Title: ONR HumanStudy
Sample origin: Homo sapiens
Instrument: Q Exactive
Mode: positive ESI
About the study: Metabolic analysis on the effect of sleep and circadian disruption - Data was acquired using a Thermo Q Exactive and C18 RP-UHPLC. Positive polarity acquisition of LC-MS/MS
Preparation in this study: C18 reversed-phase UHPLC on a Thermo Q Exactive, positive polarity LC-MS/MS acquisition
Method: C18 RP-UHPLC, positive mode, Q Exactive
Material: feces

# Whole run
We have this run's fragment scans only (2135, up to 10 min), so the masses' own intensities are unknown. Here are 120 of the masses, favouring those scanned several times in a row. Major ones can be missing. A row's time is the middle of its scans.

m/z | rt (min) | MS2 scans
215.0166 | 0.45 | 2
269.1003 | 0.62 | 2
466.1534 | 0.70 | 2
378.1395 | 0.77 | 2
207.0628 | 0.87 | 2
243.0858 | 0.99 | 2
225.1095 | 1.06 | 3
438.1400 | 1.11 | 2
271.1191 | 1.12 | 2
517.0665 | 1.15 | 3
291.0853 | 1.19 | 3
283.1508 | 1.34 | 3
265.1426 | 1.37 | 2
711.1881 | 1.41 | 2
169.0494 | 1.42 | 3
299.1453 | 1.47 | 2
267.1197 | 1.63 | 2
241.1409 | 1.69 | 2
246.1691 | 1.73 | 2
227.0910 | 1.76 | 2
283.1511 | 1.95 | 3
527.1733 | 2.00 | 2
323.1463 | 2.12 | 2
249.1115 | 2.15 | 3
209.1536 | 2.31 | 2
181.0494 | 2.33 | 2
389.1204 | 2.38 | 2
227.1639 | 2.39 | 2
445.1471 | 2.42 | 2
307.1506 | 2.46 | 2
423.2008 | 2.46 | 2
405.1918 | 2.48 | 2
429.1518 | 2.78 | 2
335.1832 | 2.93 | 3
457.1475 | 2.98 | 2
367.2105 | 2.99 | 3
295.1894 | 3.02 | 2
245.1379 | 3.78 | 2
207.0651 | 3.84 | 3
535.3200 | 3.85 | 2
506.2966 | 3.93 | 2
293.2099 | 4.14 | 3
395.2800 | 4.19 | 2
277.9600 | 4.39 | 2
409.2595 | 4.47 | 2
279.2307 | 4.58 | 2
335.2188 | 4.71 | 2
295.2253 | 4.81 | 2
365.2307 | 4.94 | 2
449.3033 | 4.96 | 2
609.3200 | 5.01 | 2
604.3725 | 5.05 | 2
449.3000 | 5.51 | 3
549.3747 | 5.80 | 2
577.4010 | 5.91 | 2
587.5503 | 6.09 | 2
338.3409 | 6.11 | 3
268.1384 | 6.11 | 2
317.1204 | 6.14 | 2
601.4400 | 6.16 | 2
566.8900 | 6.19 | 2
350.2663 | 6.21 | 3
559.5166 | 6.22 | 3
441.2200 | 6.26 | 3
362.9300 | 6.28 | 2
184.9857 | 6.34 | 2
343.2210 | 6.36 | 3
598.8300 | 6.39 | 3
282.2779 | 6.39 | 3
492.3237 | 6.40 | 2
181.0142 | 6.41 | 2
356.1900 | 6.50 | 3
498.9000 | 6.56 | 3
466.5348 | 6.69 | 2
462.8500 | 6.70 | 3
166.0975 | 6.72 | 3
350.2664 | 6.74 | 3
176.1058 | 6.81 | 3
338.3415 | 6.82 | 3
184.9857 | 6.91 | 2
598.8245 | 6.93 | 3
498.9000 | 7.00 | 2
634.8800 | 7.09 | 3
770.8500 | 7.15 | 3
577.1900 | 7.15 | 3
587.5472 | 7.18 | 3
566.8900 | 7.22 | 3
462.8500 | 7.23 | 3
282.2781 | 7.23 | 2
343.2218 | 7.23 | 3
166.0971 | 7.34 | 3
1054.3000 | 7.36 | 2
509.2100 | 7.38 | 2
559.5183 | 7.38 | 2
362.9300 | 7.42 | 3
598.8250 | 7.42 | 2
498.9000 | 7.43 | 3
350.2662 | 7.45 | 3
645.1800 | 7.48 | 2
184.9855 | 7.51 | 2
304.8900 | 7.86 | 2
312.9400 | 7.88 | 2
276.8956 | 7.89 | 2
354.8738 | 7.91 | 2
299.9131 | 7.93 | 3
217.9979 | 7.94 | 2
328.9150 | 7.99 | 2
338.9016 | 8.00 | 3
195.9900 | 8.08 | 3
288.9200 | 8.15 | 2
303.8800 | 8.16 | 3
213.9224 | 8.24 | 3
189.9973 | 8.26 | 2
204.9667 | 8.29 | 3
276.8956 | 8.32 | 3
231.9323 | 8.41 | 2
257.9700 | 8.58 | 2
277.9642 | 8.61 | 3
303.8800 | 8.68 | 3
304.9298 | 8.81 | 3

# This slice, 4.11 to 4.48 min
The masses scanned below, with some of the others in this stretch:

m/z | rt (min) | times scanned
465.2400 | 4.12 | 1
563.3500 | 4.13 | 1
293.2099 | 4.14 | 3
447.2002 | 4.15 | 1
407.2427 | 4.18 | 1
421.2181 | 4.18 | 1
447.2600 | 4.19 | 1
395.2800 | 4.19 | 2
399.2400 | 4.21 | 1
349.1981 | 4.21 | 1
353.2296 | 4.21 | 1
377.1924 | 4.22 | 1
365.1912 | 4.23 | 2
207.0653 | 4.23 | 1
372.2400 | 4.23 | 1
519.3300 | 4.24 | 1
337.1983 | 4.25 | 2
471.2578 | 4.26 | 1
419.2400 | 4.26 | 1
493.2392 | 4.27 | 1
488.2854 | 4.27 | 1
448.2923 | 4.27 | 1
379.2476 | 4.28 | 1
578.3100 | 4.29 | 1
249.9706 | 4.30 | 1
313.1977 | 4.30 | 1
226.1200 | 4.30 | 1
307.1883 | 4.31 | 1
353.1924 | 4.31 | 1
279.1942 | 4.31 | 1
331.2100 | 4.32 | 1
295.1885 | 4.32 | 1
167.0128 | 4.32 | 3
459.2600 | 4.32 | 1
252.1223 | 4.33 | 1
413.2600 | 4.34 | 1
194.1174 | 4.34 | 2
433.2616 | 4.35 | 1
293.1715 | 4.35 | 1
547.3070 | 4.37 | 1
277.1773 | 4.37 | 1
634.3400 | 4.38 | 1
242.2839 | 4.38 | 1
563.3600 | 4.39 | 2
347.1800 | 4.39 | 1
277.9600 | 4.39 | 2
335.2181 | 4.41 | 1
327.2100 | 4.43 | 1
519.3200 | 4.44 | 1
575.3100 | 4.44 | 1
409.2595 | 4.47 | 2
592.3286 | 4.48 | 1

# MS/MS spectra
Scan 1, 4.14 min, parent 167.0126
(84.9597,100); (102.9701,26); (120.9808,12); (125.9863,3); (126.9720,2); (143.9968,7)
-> Likely inorganic or metal-containing ion.

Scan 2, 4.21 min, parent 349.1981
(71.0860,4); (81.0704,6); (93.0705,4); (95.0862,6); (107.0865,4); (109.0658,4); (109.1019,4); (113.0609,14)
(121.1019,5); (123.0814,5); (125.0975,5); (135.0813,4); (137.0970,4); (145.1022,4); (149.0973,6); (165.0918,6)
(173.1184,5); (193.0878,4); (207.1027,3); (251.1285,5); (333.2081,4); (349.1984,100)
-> Ion formula probably C20H29O5+. This scan alone may not settle the call.
Assigned peaks:
- m/z 349.1984 C20H29O5+ (precursor)
- m/z 251.1285 C14H19O4+ (C6H10O lost)
- m/z 207.1027 C12H15O3+
- m/z 173.1184 C9H17O3+
- m/z 165.0918 C10H13O2+
- m/z 149.0973 C10H13O+
- m/z 145.1022 C11H13+
- m/z 137.0970 C9H13O+
- m/z 135.0813 C9H11O+
- m/z 123.0814 C8H11O+
- m/z 121.1019 C9H13+
- m/z 113.0609 C6H9O2+
- m/z 109.1019 C8H13+
- m/z 109.0658 C7H9O+
- m/z 107.0865 C8H11+
- m/z 95.0862 C7H11+
- m/z 93.0705 C7H9+
- m/z 81.0704 C6H9+
- m/z 71.0860 C5H11+

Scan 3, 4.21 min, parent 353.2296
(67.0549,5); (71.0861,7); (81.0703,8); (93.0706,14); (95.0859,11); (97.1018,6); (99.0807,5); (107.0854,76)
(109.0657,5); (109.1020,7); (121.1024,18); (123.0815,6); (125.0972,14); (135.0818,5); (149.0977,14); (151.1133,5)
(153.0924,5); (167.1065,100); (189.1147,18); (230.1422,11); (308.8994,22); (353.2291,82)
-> Likely formula C20H32O5 ([M+H]+, ion C20H33O5+). This scan alone may not settle the call.
Assigned peaks:
- m/z 353.2291 C20H33O5+ (precursor)
- m/z 167.1065 C10H15O2+
- m/z 125.0972 C8H13O+
- m/z 123.0815 C8H11O+
- m/z 121.1024 C9H13+
- m/z 109.1020 C8H13+
- m/z 109.0657 C7H9O+
- m/z 107.0854 C8H11+
- m/z 99.0807 C6H11O+
- m/z 97.1018 C7H13+
- m/z 95.0859 C7H11+
- m/z 93.0706 C7H9+
- m/z 81.0703 C6H9+
- m/z 71.0861 C5H11+
- m/z 67.0549 C5H7+

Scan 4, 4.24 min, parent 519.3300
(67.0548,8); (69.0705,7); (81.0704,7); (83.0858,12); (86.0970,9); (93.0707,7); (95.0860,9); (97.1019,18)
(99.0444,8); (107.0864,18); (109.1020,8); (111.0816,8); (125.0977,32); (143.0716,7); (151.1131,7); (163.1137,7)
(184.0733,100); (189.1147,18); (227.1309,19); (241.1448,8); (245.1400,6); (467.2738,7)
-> By mass alone: 151.1131 C10H15O+, 111.0816 C7H11O+, 109.1020 C8H13+, 107.0864 C8H11+, 97.1019 C7H13+, 95.0860 C7H11+, 93.0707 C7H9+, 86.0970 C5H12N+, 83.0858 C6H11+, 81.0704 C6H9+, 69.0705 C5H9+, 67.0548 C5H7+.

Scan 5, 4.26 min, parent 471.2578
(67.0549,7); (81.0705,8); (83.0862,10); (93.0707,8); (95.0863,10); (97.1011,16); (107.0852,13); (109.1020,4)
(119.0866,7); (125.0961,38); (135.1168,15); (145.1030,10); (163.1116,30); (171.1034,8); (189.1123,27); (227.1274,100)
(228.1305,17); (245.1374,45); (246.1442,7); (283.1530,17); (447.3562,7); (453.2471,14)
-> Likely formula C24H38O9 ([M+H]+, ion C24H39O9+).
Assigned peaks:
- m/z 453.2471 C24H37O8+ (H2O lost)
- m/z 283.1530 C15H23O5+
- m/z 245.1374 C12H21O5+
- m/z 227.1274 C12H19O4+
- m/z 189.1123 C9H17O4+
- m/z 163.1116 C11H15O+
- m/z 135.1168 C10H15+
- m/z 125.0961 C8H13O+
- m/z 119.0866 C9H11+
- m/z 109.1020 C8H13+
- m/z 107.0852 C8H11+
- m/z 97.1011 C7H13+
- m/z 95.0863 C7H11+
- m/z 93.0707 C7H9+
- m/z 83.0862 C6H11+
- m/z 81.0705 C6H9+
- m/z 67.0549 C5H7+

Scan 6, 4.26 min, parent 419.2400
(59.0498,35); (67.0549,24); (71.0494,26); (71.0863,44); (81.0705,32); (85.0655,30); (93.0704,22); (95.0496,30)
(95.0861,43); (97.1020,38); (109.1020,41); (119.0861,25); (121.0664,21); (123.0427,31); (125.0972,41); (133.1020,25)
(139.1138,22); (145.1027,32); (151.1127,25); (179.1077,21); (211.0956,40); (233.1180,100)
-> Tentative formulas, best first: C24H35O6+ 0.12. By mass alone: 151.1127 C10H15O+, 133.1020 C10H13+, 125.0972 C8H13O+, 119.0861 C9H11+, 109.1020 C8H13+, 97.1020 C7H13+, 95.0861 C7H11+, 93.0704 C7H9+, 81.0705 C6H9+, 71.0863 C5H11+, 67.0549 C5H7+, 59.0498 C3H7O+.

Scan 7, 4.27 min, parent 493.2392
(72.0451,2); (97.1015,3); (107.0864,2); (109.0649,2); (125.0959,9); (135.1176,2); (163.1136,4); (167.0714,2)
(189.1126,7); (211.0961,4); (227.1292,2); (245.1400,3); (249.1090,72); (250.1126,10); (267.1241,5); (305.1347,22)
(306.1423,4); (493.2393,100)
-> Elutes with scan 5, and together they fit one molecule, C24H38O9, as [M+H]+ there and [M+Na]+ here. The ion is then C24H38NaO9+.
Assigned peaks:
- m/z 493.2393 C24H38NaO9+ (precursor)
- m/z 305.1347 C15H22NaO5+
- m/z 267.1241 C14H19O5+
- m/z 249.1090 C12H18NaO4+
- m/z 245.1400 C12H21O5+
- m/z 211.0961 C11H15O4+
- m/z 189.1126 C9H17O4+
- m/z 125.0959 C8H13O+
- m/z 97.1015 C7H13+

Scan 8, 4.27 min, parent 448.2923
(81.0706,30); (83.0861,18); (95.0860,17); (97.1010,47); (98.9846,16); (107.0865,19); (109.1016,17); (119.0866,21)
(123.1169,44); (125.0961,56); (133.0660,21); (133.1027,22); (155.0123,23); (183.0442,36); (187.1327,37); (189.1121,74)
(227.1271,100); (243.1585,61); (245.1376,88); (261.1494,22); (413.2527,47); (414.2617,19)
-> Ion formula probably C22H42NO8+.
Assigned peaks:
- m/z 413.2527 C22H37O7+ (H2O + NH3 lost)
- m/z 245.1376 C12H21O5+
- m/z 243.1585 C13H23O4+
- m/z 227.1271 C12H19O4+
- m/z 189.1121 C9H17O4+
- m/z 187.1327 C10H19O3+
- m/z 183.0442 C12H7O2+
- m/z 133.0660 C9H9O+
- m/z 125.0961 C8H13O+
- m/z 123.1169 C9H15+
- m/z 119.0866 C9H11+
- m/z 109.1016 C8H13+
- m/z 107.0865 C8H11+
- m/z 97.1010 C7H13+
- m/z 95.0860 C7H11+
- m/z 83.0861 C6H11+
- m/z 81.0706 C6H9+

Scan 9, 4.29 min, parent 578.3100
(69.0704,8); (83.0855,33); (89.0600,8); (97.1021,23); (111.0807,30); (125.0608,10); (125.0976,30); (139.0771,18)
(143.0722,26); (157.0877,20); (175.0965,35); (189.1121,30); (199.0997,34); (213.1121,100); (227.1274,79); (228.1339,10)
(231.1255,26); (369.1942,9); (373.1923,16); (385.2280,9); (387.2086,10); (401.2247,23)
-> By mass alone: 125.0608 C7H9O2+, 97.1021 C7H13+, 89.0600 C4H9O2+, 83.0855 C6H11+, 69.0704 C5H9+.

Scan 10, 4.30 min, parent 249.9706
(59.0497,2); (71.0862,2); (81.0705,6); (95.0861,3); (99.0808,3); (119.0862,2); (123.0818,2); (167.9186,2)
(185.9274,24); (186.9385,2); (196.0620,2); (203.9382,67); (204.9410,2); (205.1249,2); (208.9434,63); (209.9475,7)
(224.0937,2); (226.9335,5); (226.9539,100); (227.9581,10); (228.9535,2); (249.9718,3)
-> Likely inorganic or metal-containing ion.

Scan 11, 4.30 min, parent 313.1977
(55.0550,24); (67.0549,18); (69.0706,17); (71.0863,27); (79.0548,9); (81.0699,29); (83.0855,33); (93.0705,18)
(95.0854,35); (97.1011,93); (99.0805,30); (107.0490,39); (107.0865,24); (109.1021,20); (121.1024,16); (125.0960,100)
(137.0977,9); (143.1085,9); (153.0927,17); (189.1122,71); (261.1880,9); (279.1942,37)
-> Ion formula probably C17H29O5+. This scan alone may not settle the call.
Assigned peaks:
- m/z 189.1122 C9H17O4+
- m/z 125.0960 C8H13O+
- m/z 121.1024 C9H13+
- m/z 109.1021 C8H13+
- m/z 107.0865 C8H11+
- m/z 107.0490 C7H7O+
- m/z 99.0805 C6H11O+
- m/z 97.1011 C7H13+
- m/z 95.0854 C7H11+
- m/z 93.0705 C7H9+
- m/z 83.0855 C6H11+
- m/z 81.0699 C6H9+
- m/z 79.0548 C6H7+
- m/z 71.0863 C5H11+
- m/z 69.0706 C5H9+
- m/z 67.0549 C5H7+
- m/z 55.0550 C4H7+

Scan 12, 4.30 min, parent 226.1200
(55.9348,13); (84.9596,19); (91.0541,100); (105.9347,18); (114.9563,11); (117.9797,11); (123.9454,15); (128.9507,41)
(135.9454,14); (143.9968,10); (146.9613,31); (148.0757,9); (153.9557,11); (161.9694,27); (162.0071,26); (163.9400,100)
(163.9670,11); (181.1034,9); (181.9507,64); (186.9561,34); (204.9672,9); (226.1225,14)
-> Ion formula probably C15H16NO+. Some main peaks are unassigned, so the spectrum may be mixed.

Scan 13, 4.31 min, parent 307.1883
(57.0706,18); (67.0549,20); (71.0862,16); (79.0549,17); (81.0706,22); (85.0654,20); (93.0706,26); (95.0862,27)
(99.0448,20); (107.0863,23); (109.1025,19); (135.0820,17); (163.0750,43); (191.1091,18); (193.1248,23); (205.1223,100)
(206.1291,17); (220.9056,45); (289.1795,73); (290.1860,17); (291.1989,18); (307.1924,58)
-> A weak lead: FA 18:5;O2, C18H26O4, [M+H]+.
Assigned peaks:
- m/z 307.1924 C18H27O4+ (precursor)
- m/z 289.1795 C18H25O3+ (H2O lost)
- m/z 205.1223 C13H17O2+
- m/z 163.0750 C10H11O2+
- m/z 109.1025 C8H13+
- m/z 107.0863 C8H11+
- m/z 99.0448 C5H7O2+
- m/z 95.0862 C7H11+
- m/z 93.0706 C7H9+
- m/z 85.0654 C5H9O+
- m/z 81.0706 C6H9+
- m/z 79.0549 C6H7+
- m/z 71.0862 C5H11+
- m/z 67.0549 C5H7+
- m/z 57.0706 C4H9+

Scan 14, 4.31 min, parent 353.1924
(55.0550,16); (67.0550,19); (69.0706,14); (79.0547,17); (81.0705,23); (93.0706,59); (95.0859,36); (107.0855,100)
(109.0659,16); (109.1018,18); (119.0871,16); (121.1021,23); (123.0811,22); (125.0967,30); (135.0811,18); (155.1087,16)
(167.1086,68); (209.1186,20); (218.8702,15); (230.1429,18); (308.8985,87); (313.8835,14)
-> Ion formula C19H29O6+; adduct and structure open. This scan alone may not settle the call.
Assigned peaks:
- m/z 209.1186 C12H17O3+
- m/z 135.0811 C9H11O+
- m/z 125.0967 C8H13O+
- m/z 123.0811 C8H11O+
- m/z 121.1021 C9H13+
- m/z 109.1018 C8H13+
- m/z 109.0659 C7H9O+
- m/z 107.0855 C8H11+
- m/z 95.0859 C7H11+
- m/z 93.0706 C7H9+
- m/z 81.0705 C6H9+
- m/z 79.0547 C6H7+
- m/z 69.0706 C5H9+
- m/z 67.0550 C5H7+
- m/z 55.0550 C4H7+

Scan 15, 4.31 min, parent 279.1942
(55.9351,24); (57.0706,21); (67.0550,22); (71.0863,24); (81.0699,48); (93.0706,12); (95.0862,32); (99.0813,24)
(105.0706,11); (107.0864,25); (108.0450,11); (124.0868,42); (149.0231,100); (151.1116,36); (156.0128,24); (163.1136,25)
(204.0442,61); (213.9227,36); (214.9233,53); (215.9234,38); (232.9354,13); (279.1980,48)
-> Ion formula probably C17H27O3+.

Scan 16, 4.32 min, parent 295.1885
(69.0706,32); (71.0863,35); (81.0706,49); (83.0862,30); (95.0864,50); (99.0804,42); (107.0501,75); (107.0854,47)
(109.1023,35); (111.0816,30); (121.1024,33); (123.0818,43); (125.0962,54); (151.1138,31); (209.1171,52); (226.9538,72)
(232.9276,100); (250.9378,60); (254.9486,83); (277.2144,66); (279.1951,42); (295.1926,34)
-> Likely formula C17H26O4 ([M+H]+, ion C17H27O4+). This scan alone may not settle the call.
Assigned peaks:
- m/z 295.1926 C17H27O4+ (precursor)
- m/z 209.1171 C12H17O3+ (C5H10O lost)
- m/z 125.0962 C8H13O+
- m/z 123.0818 C8H11O+
- m/z 121.1024 C9H13+
- m/z 111.0816 C7H11O+
- m/z 109.1023 C8H13+
- m/z 107.0854 C8H11+
- m/z 107.0501 C7H7O+
- m/z 99.0804 C6H11O+
- m/z 95.0864 C7H11+
- m/z 83.0862 C6H11+
- m/z 81.0706 C6H9+
- m/z 71.0863 C5H11+
- m/z 69.0706 C5H9+

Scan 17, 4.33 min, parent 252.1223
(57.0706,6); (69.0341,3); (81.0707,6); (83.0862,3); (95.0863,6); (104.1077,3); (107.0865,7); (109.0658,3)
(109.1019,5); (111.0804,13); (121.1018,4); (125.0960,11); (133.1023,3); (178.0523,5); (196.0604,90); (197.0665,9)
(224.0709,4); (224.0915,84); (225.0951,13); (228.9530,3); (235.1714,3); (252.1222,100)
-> [M+H]+ of C13H17NO4; best candidate, uncertain: CCOC(=O)c1cc(C(=O)OCC)c(C)nc1C.
Assigned peaks:
- m/z 252.1222 C13H18NO4+ (precursor)
- m/z 224.0915 C11H14NO4+ (C2H4 lost)
- m/z 196.0604 C9H10NO4+ (C4H8 lost)
- m/z 125.0960 C8H13O+
- m/z 121.1018 C9H13+
- m/z 111.0804 C7H11O+
- m/z 109.1019 C8H13+
- m/z 107.0865 C8H11+
- m/z 95.0863 C7H11+
- m/z 81.0707 C6H9+
- m/z 57.0706 C4H9+
Candidates for C13H17NO4 [M+H]+, with the chance of each:
- CCOC(=O)c1cc(C(=O)OCC)c(C)nc1C: 0.68
- diethyl 2-ethylpyridine-3,5-dicarboxylate, CCOC(=O)c1cnc(CC)c(C(=O)OCC)c1: 0.08
- not listed: 0.24

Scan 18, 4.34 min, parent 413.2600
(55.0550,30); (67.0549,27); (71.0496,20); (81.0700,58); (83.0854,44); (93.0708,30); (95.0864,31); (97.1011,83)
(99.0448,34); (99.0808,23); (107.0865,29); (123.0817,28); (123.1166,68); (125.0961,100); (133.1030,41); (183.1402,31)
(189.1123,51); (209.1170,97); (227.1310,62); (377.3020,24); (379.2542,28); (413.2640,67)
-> By mass alone: 123.1166 C9H15+, 123.0817 C8H11O+, 107.0865 C8H11+, 99.0448 C5H7O2+, 97.1011 C7H13+, 95.0864 C7H11+, 93.0708 C7H9+, 83.0854 C6H11+, 81.0700 C6H9+, 67.0549 C5H7+, 55.0550 C4H7+.

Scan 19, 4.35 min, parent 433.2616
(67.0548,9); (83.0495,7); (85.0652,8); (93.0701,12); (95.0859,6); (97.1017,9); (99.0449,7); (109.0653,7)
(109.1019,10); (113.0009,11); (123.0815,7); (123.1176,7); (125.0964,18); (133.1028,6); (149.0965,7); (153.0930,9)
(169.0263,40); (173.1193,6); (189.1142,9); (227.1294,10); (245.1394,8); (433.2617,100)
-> By mass alone: 123.1176 C9H15+, 123.0815 C8H11O+, 109.1019 C8H13+, 99.0449 C5H7O2+, 97.1017 C7H13+, 95.0859 C7H11+, 93.0701 C7H9+, 67.0548 C5H7+.

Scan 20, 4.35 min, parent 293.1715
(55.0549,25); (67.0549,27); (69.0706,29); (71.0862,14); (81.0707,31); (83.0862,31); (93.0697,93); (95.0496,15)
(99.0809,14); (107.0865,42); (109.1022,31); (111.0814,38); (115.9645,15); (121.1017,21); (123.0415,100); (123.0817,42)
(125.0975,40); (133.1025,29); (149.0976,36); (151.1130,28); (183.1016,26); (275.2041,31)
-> Ion formula probably C17H25O4+. This scan alone may not settle the call.
Assigned peaks:
- m/z 183.1016 C10H15O3+
- m/z 151.1130 C10H15O+
- m/z 133.1025 C10H13+
- m/z 123.0817 C8H11O+
- m/z 121.1017 C9H13+
- m/z 111.0814 C7H11O+
- m/z 109.1022 C8H13+
- m/z 107.0865 C8H11+
- m/z 99.0809 C6H11O+
- m/z 95.0496 C6H7O+
- m/z 93.0697 C7H9+
- m/z 83.0862 C6H11+
- m/z 81.0707 C6H9+
- m/z 71.0862 C5H11+
- m/z 69.0706 C5H9+
- m/z 67.0549 C5H7+
- m/z 55.0549 C4H7+

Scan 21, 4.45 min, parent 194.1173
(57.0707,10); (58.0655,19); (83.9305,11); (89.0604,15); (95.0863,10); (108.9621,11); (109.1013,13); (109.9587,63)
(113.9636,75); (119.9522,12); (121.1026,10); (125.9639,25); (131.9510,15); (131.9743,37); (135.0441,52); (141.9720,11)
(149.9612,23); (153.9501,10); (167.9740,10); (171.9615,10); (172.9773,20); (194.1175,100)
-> Ion formula probably C11H16NO2+. Some main peaks are unassigned, so the spectrum may be mixed.

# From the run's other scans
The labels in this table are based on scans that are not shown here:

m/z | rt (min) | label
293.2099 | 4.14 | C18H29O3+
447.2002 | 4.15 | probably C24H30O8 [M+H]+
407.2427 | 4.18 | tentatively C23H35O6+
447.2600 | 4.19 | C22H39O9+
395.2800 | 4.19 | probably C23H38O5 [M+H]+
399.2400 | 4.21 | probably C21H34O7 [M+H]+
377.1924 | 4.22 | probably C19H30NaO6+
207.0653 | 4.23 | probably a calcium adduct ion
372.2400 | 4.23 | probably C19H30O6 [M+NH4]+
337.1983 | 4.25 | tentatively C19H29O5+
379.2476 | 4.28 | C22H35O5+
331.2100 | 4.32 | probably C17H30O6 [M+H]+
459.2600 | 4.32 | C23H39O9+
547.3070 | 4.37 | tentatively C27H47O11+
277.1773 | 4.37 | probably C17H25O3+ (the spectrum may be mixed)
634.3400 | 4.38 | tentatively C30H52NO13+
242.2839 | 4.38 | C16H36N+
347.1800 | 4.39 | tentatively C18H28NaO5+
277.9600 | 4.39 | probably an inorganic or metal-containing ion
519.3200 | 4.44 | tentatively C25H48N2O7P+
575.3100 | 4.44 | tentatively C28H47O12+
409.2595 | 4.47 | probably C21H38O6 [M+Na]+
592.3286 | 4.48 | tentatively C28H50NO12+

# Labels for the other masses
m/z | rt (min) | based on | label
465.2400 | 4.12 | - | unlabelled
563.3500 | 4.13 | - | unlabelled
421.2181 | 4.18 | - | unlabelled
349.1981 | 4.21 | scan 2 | tentatively C20H29O5+
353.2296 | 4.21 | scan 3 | probably C20H32O5 [M+H]+
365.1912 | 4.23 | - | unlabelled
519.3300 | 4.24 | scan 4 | unlabelled
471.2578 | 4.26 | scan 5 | probably C24H38O9 [M+H]+
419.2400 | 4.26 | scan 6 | unlabelled
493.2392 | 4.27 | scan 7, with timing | probably [M+Na]+ of the molecule that gives 471.2578 (C24H38O9)
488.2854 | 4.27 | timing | probably [M+NH4]+ of the molecule that gives 471.2578 (C24H38O9)
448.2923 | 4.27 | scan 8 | tentatively C22H42NO8+
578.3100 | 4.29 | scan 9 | unlabelled
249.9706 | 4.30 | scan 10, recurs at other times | probably an inorganic or metal-containing ion (perhaps background, or a peak's tail)
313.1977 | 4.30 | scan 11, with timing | probably [M+H-H2O]+ of the molecule that gives 331.2100 (C17H30O6)
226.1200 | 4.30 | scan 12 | tentatively C15H16NO+ (the spectrum may be mixed)
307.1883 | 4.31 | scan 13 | tentatively FA 18:5;O2, C18H26O4 [M+H]+
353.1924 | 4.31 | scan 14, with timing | probably C19H29O6+, though it may just be [M+Na]+ of the molecule that gives 331.2100 (C17H30O6)
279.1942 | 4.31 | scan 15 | tentatively C17H27O3+
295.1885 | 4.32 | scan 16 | probably C17H26O4 [M+H]+
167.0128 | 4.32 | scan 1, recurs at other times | probably an inorganic or metal-containing ion (perhaps background, or a peak's tail)
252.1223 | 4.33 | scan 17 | tentatively CCOC(=O)c1cc(C(=O)OCC)c(C)nc1C, C13H17NO4 [M+H]+
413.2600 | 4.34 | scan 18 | unlabelled
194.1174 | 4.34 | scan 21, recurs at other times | tentatively C11H16NO2+ (the spectrum may be mixed) (perhaps background, or a peak's tail)
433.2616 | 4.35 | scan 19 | unlabelled
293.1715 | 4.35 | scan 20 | tentatively C17H25O4+
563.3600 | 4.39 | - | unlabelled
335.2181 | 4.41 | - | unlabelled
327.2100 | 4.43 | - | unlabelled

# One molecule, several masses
- At 4.26 min, 3 masses probably come from one molecule, C24H38O9: 471.2578 [M+H]+, 493.2392 [M+Na]+ and 488.2854 [M+NH4]+.
- At 4.32 min, 2 masses probably come from one molecule, C17H30O6: 331.2100 [M+H]+ and 313.1977 [M+H-H2O]+.